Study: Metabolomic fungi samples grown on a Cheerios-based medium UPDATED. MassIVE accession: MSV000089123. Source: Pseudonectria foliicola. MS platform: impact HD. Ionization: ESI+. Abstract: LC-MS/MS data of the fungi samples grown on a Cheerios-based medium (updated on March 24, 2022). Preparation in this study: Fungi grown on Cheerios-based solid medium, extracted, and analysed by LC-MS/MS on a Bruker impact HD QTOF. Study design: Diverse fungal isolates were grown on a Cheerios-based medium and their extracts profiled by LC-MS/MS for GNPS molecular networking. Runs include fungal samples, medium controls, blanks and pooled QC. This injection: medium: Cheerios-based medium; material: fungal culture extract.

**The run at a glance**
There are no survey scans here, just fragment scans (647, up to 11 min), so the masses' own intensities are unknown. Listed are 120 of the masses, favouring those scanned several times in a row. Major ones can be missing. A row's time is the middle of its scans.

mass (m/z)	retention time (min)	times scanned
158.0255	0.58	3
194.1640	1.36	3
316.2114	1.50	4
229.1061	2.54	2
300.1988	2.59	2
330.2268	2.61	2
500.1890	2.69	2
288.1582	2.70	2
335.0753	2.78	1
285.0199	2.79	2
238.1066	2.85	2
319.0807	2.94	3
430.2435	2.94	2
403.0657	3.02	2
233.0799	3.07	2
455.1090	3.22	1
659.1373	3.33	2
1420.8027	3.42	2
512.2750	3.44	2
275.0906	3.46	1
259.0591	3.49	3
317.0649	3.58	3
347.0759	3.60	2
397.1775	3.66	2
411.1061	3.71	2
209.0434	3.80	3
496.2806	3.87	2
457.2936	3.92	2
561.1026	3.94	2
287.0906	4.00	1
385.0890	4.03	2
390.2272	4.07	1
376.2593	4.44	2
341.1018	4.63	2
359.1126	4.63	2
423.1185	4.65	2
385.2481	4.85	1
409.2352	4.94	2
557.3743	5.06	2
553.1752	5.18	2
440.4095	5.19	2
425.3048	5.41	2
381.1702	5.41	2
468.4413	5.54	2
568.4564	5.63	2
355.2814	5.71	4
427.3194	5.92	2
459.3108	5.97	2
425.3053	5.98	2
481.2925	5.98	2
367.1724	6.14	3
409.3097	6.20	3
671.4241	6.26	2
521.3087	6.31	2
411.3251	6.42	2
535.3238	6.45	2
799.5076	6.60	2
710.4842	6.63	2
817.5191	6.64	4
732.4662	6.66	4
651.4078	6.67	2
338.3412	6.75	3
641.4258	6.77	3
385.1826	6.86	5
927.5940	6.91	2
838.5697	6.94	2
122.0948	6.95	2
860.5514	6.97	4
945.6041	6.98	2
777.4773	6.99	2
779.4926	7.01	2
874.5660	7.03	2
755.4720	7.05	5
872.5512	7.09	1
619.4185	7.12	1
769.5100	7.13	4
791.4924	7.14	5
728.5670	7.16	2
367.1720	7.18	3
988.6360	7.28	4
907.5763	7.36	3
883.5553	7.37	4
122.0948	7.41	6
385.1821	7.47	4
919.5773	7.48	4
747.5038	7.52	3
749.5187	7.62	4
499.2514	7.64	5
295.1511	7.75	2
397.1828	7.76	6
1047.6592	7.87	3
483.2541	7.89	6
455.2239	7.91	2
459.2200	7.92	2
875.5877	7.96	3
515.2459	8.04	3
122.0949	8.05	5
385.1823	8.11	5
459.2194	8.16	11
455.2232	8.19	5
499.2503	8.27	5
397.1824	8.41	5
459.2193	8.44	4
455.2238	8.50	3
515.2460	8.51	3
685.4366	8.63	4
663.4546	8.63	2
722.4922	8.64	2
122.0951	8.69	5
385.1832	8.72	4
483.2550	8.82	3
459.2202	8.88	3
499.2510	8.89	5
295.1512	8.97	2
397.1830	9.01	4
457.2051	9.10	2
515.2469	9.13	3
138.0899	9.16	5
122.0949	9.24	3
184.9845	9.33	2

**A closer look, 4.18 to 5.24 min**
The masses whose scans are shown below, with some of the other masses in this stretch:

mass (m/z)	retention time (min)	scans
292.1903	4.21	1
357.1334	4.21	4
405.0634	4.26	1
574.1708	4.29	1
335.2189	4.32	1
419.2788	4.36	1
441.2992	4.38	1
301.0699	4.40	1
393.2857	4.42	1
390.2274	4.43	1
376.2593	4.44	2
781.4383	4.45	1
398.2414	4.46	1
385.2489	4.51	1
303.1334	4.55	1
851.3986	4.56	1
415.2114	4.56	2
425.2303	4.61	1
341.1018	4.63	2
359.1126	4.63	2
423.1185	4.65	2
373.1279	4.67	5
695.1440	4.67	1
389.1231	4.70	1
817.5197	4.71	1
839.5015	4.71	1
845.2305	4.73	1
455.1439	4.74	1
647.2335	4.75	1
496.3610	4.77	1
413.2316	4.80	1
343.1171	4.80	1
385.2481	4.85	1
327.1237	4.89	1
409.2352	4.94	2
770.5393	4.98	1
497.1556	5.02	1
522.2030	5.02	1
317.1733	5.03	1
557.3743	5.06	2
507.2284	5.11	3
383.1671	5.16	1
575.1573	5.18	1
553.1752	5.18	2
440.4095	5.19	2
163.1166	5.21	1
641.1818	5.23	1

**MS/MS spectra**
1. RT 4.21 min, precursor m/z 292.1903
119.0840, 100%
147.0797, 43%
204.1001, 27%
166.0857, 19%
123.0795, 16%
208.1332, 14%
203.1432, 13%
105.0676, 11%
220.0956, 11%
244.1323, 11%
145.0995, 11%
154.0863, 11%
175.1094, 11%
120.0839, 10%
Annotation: C17H26NO3+; most likely C17H25NO3 as [M+H]+. No structure assigned.
Fragment ions:
- m/z 119.0840 C9H11+
- m/z 123.0795 C8H11O+
- m/z 145.0995 C11H13+
- m/z 147.0797 C10H11O+
- m/z 166.0857 C9H12NO2+
- m/z 175.1094 C12H15O+
- m/z 204.1001 C12H14NO2+ loss of C5H12O
- m/z 220.0956 C12H14NO3+ loss of C5H12
- m/z 244.1323 C15H18NO2+

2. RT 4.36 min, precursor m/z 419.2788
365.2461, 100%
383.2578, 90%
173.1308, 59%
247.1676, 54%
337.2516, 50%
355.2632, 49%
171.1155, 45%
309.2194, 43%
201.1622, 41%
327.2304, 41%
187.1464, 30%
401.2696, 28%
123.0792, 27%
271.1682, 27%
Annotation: The ion is C25H39O5+.
Fragment ions:
- m/z 123.0792 C8H11O+
- m/z 171.1155 C13H15+
- m/z 173.1308 C13H17+
- m/z 187.1464 C14H19+
- m/z 201.1622 C15H21+
- m/z 247.1676 C16H23O2+
- m/z 271.1682 C18H23O2+
- m/z 309.2194 C22H29O+
- m/z 327.2304 C22H31O2+ loss of C3H8O3
- m/z 337.2516 C24H33O+
- m/z 365.2461 C25H33O2+ loss of 3 H2O
- m/z 383.2578 C25H35O3+ loss of 2 H2O

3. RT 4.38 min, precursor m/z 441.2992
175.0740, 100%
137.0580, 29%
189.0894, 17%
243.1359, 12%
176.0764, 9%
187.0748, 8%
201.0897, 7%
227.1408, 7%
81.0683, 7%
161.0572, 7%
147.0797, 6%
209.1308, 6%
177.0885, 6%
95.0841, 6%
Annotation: Best ion formula, uncertain: C28H41O4+.
Fragment ions:
- m/z 81.0683 C6H9+
- m/z 95.0841 C7H11+
- m/z 137.0580 C8H9O2+
- m/z 147.0797 C10H11O+
- m/z 175.0740 C11H11O2+
- m/z 177.0885 C11H13O2+
- m/z 187.0748 C12H11O2+
- m/z 189.0894 C12H13O2+
- m/z 201.0897 C13H13O2+
- m/z 209.1308 C16H17+
- m/z 227.1408 C16H19O+
- m/z 243.1359 C16H19O2+

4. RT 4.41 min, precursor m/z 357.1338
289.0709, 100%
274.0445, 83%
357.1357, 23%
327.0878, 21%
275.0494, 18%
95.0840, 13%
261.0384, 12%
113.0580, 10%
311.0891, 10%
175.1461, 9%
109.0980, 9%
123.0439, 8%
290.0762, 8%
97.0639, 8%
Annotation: C20H21O6+; most likely C20H20O6 as [M+H]+. No structure assigned.

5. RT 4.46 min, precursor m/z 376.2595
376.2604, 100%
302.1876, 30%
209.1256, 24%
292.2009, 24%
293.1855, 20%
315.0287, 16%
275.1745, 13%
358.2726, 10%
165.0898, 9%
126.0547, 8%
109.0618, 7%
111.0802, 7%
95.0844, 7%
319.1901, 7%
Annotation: Low-mass fragments fit 126.0547 C6H8NO2+, 111.0802 C7H11O+, 95.0844 C7H11+. No formula scored well. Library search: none.

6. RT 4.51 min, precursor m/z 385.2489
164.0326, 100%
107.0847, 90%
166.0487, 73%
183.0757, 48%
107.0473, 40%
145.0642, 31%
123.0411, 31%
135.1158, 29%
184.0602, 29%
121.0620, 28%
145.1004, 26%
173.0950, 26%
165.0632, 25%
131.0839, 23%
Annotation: Low-mass fragments fit 145.1004 C11H13+, 135.1158 C10H15+, 131.0839 C10H11+, 107.0847 C8H11+. No formula scored well. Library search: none.

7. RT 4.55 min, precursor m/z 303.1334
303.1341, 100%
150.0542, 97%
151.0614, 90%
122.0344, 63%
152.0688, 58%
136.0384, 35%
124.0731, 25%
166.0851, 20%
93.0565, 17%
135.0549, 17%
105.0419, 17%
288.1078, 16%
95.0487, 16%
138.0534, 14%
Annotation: The ion is C16H19N2O4+.
Fragment ions:
- m/z 93.0565 C6H7N+•
- m/z 95.0487 C6H7O+
- m/z 122.0344 C7H6O2+•
- m/z 135.0549 C7H7N2O+
- m/z 136.0384 C7H6NO2+
- m/z 138.0534 C7H8NO2+
- m/z 150.0542 C8H8NO2+
- m/z 151.0614 C8H9NO2+•
- m/z 152.0688 C8H10NO2+
- m/z 166.0851 C9H12NO2+
- m/z 288.1078 C15H16N2O4+•
- m/z 303.1341 precursor

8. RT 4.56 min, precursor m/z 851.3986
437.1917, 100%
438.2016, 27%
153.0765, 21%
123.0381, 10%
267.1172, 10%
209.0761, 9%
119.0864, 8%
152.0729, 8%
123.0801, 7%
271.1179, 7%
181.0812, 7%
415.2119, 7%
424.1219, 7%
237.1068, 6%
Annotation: Best ion formula, uncertain: C48H60NaO12+. Another ion of the same compound would help confirm this.
Fragment ions:
- m/z 123.0801 C8H11O+
- m/z 181.0812 C8H14NaO3+
- m/z 209.0761 C9H14NaO4+
- m/z 237.1068 C11H18NaO4+
- m/z 267.1172 C12H20NaO5+
- m/z 415.2119 C17H35O11+

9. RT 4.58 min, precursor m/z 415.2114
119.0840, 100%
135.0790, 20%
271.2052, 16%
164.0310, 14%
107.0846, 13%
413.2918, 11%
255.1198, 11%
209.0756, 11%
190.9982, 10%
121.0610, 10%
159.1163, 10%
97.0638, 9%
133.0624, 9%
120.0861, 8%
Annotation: Best ion formula, uncertain: C24H31O6+.
Fragment ions:
- m/z 97.0638 C6H9O+
- m/z 107.0846 C8H11+
- m/z 119.0840 C9H11+
- m/z 135.0790 C9H11O+
- m/z 159.1163 C12H15+
- m/z 255.1198 C13H19O5+
- m/z 271.2052 C19H27O+
Candidates, with the chance of each:
- COCC(Cc1ccc(OC)c(OC)c1)C(COC)Cc1cc(OC)c2c(c1)OCO2 as [M+H-H2O]+: 23%
- CC(C=CC1=C(C)CCCC1(C)C)=CC=CC(C)=CC(=O)OC(=O)C(O)C(O)C(=O)O as [M+H-H2O]+: 6%
- Dimethyldibenzylidene sorbitol, Cc1ccc(C2OC3COC(c4ccc(C)c(C)c4)OC3C(C(O)CO)O2)cc1C as [M+H]+: 5%
- CCc1ccc(C2OC3COC(c4ccc(CC)cc4)OC3C(C(O)CO)O2)cc1 as [M+H]+: 3%
- something else: 63%

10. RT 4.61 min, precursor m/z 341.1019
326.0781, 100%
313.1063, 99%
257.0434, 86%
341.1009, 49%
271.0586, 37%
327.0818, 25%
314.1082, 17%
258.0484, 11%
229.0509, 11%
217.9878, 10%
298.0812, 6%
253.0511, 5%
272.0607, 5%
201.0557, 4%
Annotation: The ion is C19H17O6+.
Fragment ions:
- m/z 257.0434 C14H9O5+ loss of C5H8O
- m/z 271.0586 C15H11O5+ loss of C4H6O
- m/z 313.1063 C18H17O5+ loss of CO
- m/z 326.0781 C18H14O6+•
- m/z 341.1009 precursor

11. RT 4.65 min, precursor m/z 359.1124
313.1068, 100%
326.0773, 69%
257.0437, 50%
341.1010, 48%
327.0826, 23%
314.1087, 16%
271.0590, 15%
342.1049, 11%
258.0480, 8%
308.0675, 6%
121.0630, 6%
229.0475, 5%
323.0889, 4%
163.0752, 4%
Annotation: C19H19O7+; most likely C19H18O7 as [M+H]+. No structure assigned.
Fragment ions:
- m/z 121.0630 C8H9O+
- m/z 229.0475 C13H9O4+
- m/z 257.0437 C14H9O5+
- m/z 271.0590 C15H11O5+ loss of C4H8O2
- m/z 313.1068 C18H17O5+ loss of CH2O2
- m/z 323.0889 C19H15O5+ loss of 2 H2O
- m/z 326.0773 C18H14O6+•
- m/z 341.1010 C19H17O6+ loss of H2O

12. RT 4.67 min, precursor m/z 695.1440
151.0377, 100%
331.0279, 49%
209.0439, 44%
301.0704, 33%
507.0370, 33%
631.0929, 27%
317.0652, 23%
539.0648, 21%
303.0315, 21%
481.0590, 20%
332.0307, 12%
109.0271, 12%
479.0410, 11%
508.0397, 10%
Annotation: C34H31O14S+; most likely C34H30O14S as [M+H]+. No structure assigned. Likely class: Benzene and substituted derivatives.
Fragment ions:
- m/z 109.0271 C6H5O2+
- m/z 151.0377 C8H7O3+
- m/z 209.0439 C10H9O5+
- m/z 331.0279 C12H11O11+
- m/z 507.0370 C25H15O10S+

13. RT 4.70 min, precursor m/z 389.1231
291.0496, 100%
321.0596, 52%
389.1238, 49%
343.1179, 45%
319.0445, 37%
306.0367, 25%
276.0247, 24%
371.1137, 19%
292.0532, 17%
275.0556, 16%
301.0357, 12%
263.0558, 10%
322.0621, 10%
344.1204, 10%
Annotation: C20H21O8+; most likely C20H20O8 as [M+H]+. No structure assigned.
Fragment ions:
- m/z 276.0247 C13H8O7+•
- m/z 291.0496 C14H11O7+ loss of C6H10O
- m/z 306.0367 C14H10O8+•
- m/z 319.0445 C15H11O8+ loss of C5H10
- m/z 321.0596 C15H13O8+ loss of C5H8
- m/z 389.1238 precursor

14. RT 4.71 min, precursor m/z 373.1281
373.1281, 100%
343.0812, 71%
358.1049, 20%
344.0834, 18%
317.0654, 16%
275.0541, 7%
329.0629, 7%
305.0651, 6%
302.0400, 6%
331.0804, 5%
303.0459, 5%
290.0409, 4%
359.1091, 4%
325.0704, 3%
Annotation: C20H21O7+; most likely C20H20O7 as [M+H]+. No structure assigned.

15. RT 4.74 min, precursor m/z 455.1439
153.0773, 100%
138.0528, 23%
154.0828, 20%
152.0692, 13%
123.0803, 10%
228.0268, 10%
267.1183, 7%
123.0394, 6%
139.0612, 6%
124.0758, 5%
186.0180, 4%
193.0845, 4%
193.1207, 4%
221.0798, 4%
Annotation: Low-mass fragments fit 123.0803 C8H11O+. Formula candidates: C23H23N2O8+, score 0.19. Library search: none.

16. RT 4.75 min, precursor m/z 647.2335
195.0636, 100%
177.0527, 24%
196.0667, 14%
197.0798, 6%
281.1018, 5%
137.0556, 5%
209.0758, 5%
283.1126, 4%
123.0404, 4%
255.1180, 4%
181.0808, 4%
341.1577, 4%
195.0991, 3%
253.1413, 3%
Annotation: Best ion formula, uncertain: C32H39O14+.
Fragment ions:
- m/z 177.0527 C10H9O3+
- m/z 195.0636 C10H11O4+
- m/z 197.0798 C10H13O4+
- m/z 281.1018 C14H17O6+
Candidates for C32H38O14 [M+H]+, with the chance of each:
- CC1CC(=O)OC(C)Cc2cc(O)cc(O)c2C(=O)OC(C)CC(=O)OC(C)Cc2cc(O)cc(O)c2C(=O)OC(C)CC(=O)O1: 35%
- Obuticin, CC1CC(=O)OC(C)Cc2cc(O)cc(O)c2C(=O)OC(C)Cc2cc(O)cc(O)c2C(=O)OC(C)CC(=O)OC(C)CC(=O)O1: 16%
- something else: 49%

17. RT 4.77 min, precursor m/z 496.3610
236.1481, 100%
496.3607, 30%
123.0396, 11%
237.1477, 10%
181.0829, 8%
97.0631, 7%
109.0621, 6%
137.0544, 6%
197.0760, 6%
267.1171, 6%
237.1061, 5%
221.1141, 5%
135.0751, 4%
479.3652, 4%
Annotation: [M+H]+ of LDGTS 18:3, C28H49NO6 (rule-based lipid annotation).
Fragment ions:
- m/z 97.0631 C6H9O+
- m/z 221.1141 C13H17O3+
- m/z 236.1481 C10H22NO5+
- m/z 237.1477 C14H21O3+
- m/z 496.3607 precursor

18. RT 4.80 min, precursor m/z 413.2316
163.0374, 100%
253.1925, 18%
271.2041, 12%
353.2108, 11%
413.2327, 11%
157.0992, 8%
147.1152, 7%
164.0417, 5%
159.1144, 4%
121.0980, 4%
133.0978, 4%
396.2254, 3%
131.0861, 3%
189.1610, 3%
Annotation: [M+H-H2O]+ of C25H34O6; a weak lead is Stachybotrysin B, CC(=O)OC1CCC2(C)C(CCC(C)C23Cc2c(O)cc(CO)c(C=O)c2O3)C1(C)C or something close to it.
Fragment ions:
- m/z 147.1152 C11H15+
- m/z 157.0992 C12H13+
- m/z 163.0374 C9H7O3+
- m/z 253.1925 C19H25+
- m/z 271.2041 C19H27O+
- m/z 353.2108 C23H29O3+ loss of C2H4O2
- m/z 413.2327 precursor
Candidates for C25H34O6 [M+H-H2O]+, with the chance of each:
- Stachybotrysin B, CC(=O)OC1CCC2(C)C(CCC(C)C23Cc2c(O)cc(CO)c(C=O)c2O3)C1(C)C: 6%
- Myrothecisin C, CC(=O)OC1CC=C2C(CCC(C)C2(C)Cc2c(O)cc(CO)c(C=O)c2O)C1(C)C: 5%
- something else: 89%

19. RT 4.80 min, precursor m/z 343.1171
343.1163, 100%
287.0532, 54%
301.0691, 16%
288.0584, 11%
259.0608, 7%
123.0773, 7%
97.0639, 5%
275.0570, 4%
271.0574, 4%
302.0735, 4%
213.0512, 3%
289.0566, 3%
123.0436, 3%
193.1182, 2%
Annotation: Losses from the precursor: C3H6 to 301.0691, C4H8 to 287.0532. No formula scored well. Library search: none.

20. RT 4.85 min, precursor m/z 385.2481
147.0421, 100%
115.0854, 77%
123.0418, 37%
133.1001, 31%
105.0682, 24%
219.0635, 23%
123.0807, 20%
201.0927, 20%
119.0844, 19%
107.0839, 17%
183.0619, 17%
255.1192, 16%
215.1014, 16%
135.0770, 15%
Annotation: Low-mass fragments fit 133.1001 C10H13+, 119.0844 C9H11+, 115.0854 C5H11N2O+. No formula scored well. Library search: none.

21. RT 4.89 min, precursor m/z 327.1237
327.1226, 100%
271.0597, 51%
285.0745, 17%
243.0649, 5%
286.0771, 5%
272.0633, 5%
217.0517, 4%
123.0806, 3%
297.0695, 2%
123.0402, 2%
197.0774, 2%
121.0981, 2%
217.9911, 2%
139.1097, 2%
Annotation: Losses from the precursor: C3H6 to 285.0745, C4H8 to 271.0597. Low-mass fragments fit 123.0806 C8H11O+. No formula scored well. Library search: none.

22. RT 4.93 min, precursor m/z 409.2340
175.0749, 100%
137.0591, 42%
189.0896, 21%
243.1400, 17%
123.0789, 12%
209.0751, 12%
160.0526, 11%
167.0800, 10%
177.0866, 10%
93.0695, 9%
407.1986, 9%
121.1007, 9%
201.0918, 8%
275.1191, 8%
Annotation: Low-mass fragments fit 121.1007 C9H13+, 93.0695 C7H9+. No formula scored well. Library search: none.

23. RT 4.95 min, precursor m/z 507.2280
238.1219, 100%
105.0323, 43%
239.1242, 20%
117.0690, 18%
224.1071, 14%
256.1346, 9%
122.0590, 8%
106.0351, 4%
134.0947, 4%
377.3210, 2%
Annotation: [M+H]+, C32H30N2O4, O=C(NC(COC(=O)C(Cc1ccccc1)NC(=O)c1ccccc1)Cc1ccccc1)c1ccccc1, Asperphenamate [level 2].
Fragment ions:
- m/z 105.0323 C7H5O+ benzoyl
- m/z 117.0690 C9H9+
- m/z 122.0590 C7H8NO+ (piece *NC(=O)c1ccccc1)
- m/z 134.0947 C9H12N+
- m/z 238.1219 C16H16NO+ (piece *CC(Cc1ccccc1)NC(=O)c1ccccc1)

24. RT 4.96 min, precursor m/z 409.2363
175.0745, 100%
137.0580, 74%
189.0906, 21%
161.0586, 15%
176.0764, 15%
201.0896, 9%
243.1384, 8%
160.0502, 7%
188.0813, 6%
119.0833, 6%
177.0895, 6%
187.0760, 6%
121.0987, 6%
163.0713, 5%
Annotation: Best ion formula, uncertain: C26H33O4+.
Fragment ions:
- m/z 137.0580 C8H9O2+
- m/z 161.0586 C10H9O2+
- m/z 175.0745 C11H11O2+
- m/z 177.0895 C11H13O2+
- m/z 189.0906 C12H13O2+
- m/z 201.0896 C13H13O2+

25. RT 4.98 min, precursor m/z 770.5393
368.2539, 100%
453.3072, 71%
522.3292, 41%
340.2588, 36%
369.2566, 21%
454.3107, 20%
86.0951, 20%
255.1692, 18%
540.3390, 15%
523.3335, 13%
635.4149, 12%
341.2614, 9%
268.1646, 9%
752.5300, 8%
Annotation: [M+H]+ of C38H71N7O9; a weak lead is CCCCCCCC(=O)NCC(=O)NC(C)C(=O)NC(CC(C)C)C(=O)NC(C)(C)C(=O)NC(CO)C(=O)NC(C(=O)NC(CO)CC(C)C)C(C)CC or something close to it.
Fragment ions:
- m/z 86.0951 C5H12N+
- m/z 255.1692 C13H23N2O3+
- m/z 268.1646 C13H22N3O3+
- m/z 453.3072 C25H43NO6+•
- m/z 522.3292 C28H46N2O7+•
- m/z 540.3390 C28H48N2O8+•
Candidates for C38H71N7O9 [M+H]+, with the chance of each:
- CCCCCCCC(=O)NCC(=O)NC(C)C(=O)NC(CC(C)C)C(=O)NC(C)(C)C(=O)NC(CO)C(=O)NC(C(=O)NC(CO)CC(C)C)C(C)CC: 23%
- something else: 77%

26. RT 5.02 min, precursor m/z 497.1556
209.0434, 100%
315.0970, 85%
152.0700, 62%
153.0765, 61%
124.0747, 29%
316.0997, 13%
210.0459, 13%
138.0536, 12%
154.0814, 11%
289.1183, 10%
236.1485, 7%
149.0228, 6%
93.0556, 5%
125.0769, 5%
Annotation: C25H25N2O9+; most likely C25H24N2O9 as [M+H]+. No structure assigned.
Fragment ions:
- m/z 124.0747 C7H10NO+
- m/z 138.0536 C7H8NO2+
- m/z 149.0228 C8H5O3+
- m/z 152.0700 C8H10NO2+
- m/z 153.0765 C8H11NO2+•
- m/z 209.0434 C10H9O5+
- m/z 289.1183 C20H17O2+

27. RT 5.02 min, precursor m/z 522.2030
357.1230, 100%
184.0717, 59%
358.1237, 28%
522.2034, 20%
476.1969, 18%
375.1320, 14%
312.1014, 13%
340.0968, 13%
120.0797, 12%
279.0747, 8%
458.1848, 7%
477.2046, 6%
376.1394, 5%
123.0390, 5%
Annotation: Losses from the precursor: CH2O2 to 476.1969. Low-mass fragments fit 120.0797 C8H10N+. No formula scored well. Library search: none.

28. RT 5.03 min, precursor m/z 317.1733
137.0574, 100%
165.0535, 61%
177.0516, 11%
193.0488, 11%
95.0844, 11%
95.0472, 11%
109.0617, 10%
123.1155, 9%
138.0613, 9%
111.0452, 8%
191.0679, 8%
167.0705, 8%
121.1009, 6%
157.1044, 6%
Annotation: Low-mass fragments fit 123.1155 C9H15+, 121.1009 C9H13+, 95.0844 C7H11+. No formula scored well. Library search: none.

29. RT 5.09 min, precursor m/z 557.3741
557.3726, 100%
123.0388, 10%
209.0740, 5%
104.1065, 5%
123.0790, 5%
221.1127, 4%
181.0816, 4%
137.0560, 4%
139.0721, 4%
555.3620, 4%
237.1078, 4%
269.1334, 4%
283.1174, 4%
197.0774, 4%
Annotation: Low-mass fragments fit 104.1065 C5H14NO+. Possible markers: 104.1065 (choline). No formula scored well. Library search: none.

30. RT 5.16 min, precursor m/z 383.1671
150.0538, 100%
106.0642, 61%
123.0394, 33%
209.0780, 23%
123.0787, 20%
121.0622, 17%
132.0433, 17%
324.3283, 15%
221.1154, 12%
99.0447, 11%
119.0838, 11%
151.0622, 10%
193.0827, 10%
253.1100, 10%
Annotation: Best ion formula, uncertain: C19H27O8+. The call may need more than this one scan. Much of the strong signal is not assigned to this ion.

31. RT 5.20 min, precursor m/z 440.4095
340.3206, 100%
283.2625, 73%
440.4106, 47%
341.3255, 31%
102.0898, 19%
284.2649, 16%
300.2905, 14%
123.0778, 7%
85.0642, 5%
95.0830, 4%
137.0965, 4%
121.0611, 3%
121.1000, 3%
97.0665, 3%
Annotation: C27H54NO3+; most likely C27H53NO3 as [M+H]+. No structure assigned.
Fragment ions:
- m/z 85.0642 C5H9O+
- m/z 102.0898 C5H12NO+
- m/z 283.2625 C18H35O2+
- m/z 340.3206 C21H42NO2+
- m/z 440.4106 precursor
Candidates for C27H53NO3 [M+H]+, with the chance of each:
- CCCCCCCCCCCCCCCC(=O)OCCN1C(C)(C)CC(O)CC1(C)C (in silico): 20%
- something else: 80%

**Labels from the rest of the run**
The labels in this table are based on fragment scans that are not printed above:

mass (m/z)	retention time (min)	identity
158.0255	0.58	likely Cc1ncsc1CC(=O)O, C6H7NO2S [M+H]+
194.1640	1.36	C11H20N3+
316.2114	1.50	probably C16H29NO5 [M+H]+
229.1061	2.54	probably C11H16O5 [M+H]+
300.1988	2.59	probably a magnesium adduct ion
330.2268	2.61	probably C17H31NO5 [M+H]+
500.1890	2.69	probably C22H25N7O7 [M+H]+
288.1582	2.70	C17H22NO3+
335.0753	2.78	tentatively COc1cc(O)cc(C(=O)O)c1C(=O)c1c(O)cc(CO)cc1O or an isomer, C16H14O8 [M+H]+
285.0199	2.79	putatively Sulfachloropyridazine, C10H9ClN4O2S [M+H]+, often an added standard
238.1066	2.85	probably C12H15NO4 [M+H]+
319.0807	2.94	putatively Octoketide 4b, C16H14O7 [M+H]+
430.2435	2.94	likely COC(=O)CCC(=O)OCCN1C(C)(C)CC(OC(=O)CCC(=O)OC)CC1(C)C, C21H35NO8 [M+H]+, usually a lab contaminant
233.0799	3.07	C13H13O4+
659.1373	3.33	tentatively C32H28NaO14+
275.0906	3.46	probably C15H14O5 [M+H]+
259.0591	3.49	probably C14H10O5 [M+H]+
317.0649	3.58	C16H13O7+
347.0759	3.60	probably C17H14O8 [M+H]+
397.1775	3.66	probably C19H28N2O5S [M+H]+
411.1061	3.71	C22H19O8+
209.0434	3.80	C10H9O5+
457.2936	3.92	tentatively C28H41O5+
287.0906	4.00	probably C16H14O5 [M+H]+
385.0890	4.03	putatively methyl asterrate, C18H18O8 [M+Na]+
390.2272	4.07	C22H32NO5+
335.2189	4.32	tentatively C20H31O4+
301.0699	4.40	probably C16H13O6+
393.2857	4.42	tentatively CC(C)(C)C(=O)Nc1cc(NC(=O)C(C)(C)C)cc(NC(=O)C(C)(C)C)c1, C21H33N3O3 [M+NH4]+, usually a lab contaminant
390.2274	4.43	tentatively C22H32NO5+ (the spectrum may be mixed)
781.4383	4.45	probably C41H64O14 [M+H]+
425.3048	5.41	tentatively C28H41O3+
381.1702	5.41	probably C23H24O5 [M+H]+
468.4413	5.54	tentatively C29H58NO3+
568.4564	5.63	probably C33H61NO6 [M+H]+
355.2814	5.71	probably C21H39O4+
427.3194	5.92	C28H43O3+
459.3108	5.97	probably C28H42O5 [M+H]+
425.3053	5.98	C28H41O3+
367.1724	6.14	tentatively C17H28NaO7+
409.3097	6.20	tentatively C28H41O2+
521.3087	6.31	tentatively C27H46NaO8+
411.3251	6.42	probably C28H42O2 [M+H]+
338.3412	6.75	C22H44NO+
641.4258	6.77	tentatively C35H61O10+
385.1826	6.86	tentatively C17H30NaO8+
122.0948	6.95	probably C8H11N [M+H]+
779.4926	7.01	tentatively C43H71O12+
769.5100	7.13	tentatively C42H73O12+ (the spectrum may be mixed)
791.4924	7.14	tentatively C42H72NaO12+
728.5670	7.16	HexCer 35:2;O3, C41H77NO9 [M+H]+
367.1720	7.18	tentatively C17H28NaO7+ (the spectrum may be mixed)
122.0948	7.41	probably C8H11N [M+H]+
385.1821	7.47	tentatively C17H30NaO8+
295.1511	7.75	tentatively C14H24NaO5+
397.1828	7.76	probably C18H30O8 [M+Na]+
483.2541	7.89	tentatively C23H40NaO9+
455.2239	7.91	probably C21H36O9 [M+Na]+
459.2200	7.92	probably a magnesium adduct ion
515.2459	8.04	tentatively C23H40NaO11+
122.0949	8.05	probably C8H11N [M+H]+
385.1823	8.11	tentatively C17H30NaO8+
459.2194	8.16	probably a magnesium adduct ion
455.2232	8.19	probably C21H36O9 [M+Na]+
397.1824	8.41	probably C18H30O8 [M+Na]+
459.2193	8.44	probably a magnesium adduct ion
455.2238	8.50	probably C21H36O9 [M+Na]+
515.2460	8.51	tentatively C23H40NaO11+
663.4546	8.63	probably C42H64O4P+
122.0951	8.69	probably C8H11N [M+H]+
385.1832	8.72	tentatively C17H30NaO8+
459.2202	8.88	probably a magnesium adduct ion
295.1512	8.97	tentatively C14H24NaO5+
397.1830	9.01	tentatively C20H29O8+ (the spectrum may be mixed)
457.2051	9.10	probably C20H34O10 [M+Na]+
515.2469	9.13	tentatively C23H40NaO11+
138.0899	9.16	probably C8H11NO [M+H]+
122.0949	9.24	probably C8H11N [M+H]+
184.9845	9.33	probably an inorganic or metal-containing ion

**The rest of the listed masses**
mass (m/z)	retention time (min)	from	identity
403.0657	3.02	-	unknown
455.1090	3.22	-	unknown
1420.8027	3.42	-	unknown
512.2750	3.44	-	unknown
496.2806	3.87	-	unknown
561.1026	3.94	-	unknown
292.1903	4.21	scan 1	probably C17H25NO3 [M+H]+
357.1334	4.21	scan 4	probably C20H20O6 [M+H]+
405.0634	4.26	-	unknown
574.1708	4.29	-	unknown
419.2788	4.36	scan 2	C25H39O5+
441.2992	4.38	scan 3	tentatively C28H41O4+
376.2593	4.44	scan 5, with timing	probably [M+H]+ of the molecule that gives 393.2857 (C21H33N3O3), usually a lab contaminant
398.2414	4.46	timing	probably [M+Na]+ of the molecule that gives 393.2857 (C21H33N3O3), usually a lab contaminant
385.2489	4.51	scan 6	unknown
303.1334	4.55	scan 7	C16H19N2O4+
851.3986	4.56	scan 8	tentatively C48H60NaO12+
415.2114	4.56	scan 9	tentatively C24H31O6+
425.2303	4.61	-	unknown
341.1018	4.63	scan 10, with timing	probably [M+H-H2O]+ of the molecule that gives 359.1126 (C19H18O7)
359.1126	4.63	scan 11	probably C19H18O7 [M+H]+
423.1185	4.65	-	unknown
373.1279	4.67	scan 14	probably C20H20O7 [M+H]+
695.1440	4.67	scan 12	probably C34H30O14S [M+H]+
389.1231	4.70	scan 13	probably C20H20O8 [M+H]+
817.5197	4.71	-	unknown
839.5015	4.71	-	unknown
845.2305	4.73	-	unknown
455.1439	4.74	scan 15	unknown
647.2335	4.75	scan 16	tentatively C32H39O14+
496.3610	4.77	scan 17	LDGTS 18:3, C28H49NO6 [M+H]+
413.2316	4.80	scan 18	tentatively Stachybotrysin B or an isomer, C25H34O6 [M+H-H2O]+
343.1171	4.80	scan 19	unknown
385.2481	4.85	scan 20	unknown
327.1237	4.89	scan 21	unknown
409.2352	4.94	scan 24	tentatively C26H33O4+
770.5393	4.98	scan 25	tentatively CCCCCCCC(=O)NCC(=O)NC(C)C(=O)NC(CC(C)C)C(=O)NC(C)(C)C(=O)NC(CO)C(=O)NC(C(=O)NC(CO)CC(C)C)C(C)CC or an isomer, C38H71N7O9 [M+H]+
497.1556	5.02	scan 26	probably C25H24N2O9 [M+H]+
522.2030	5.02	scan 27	unknown
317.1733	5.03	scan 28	unknown
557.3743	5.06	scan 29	unknown
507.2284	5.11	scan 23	putatively Asperphenamate, C32H30N2O4 [M+H]+
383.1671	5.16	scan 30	tentatively C19H27O8+ (the spectrum may be mixed)
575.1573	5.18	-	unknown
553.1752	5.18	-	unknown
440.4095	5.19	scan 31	probably C27H53NO3 [M+H]+
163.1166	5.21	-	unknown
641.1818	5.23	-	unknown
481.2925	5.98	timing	probably [M+Na]+ of the molecule that gives 459.3108 (C28H42O5)
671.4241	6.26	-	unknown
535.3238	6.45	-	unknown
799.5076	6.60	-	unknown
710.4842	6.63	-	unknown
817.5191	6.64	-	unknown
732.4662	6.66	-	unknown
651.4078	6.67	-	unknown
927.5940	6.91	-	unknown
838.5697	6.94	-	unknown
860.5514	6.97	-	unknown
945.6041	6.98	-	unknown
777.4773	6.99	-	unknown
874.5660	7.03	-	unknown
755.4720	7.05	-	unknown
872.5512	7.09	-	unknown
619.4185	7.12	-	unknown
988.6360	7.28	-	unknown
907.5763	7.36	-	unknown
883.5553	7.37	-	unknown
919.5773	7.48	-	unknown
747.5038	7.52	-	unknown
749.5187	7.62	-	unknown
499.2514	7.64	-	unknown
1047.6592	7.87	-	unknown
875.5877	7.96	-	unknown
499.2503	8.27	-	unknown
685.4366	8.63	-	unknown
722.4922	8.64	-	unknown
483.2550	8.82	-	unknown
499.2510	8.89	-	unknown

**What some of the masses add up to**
- At 4.42 min, 3 masses probably come from one molecule, tentatively CC(C)(C)C(=O)Nc1cc(NC(=O)C(C)(C)C)cc(NC(=O)C(C)(C)C)c1 (C21H33N3O3), usually a lab contaminant: 393.2857 [M+NH4]+, 376.2593 [M+H]+ and 398.2414 [M+Na]+.
- At 4.63 min, 2 masses probably come from one molecule, C19H18O7: 359.1126 [M+H]+ and 341.1018 [M+H-H2O]+.
- At 5.97 min, 2 masses probably come from one molecule, C28H42O5: 459.3108 [M+H]+ and 481.2925 [M+Na]+.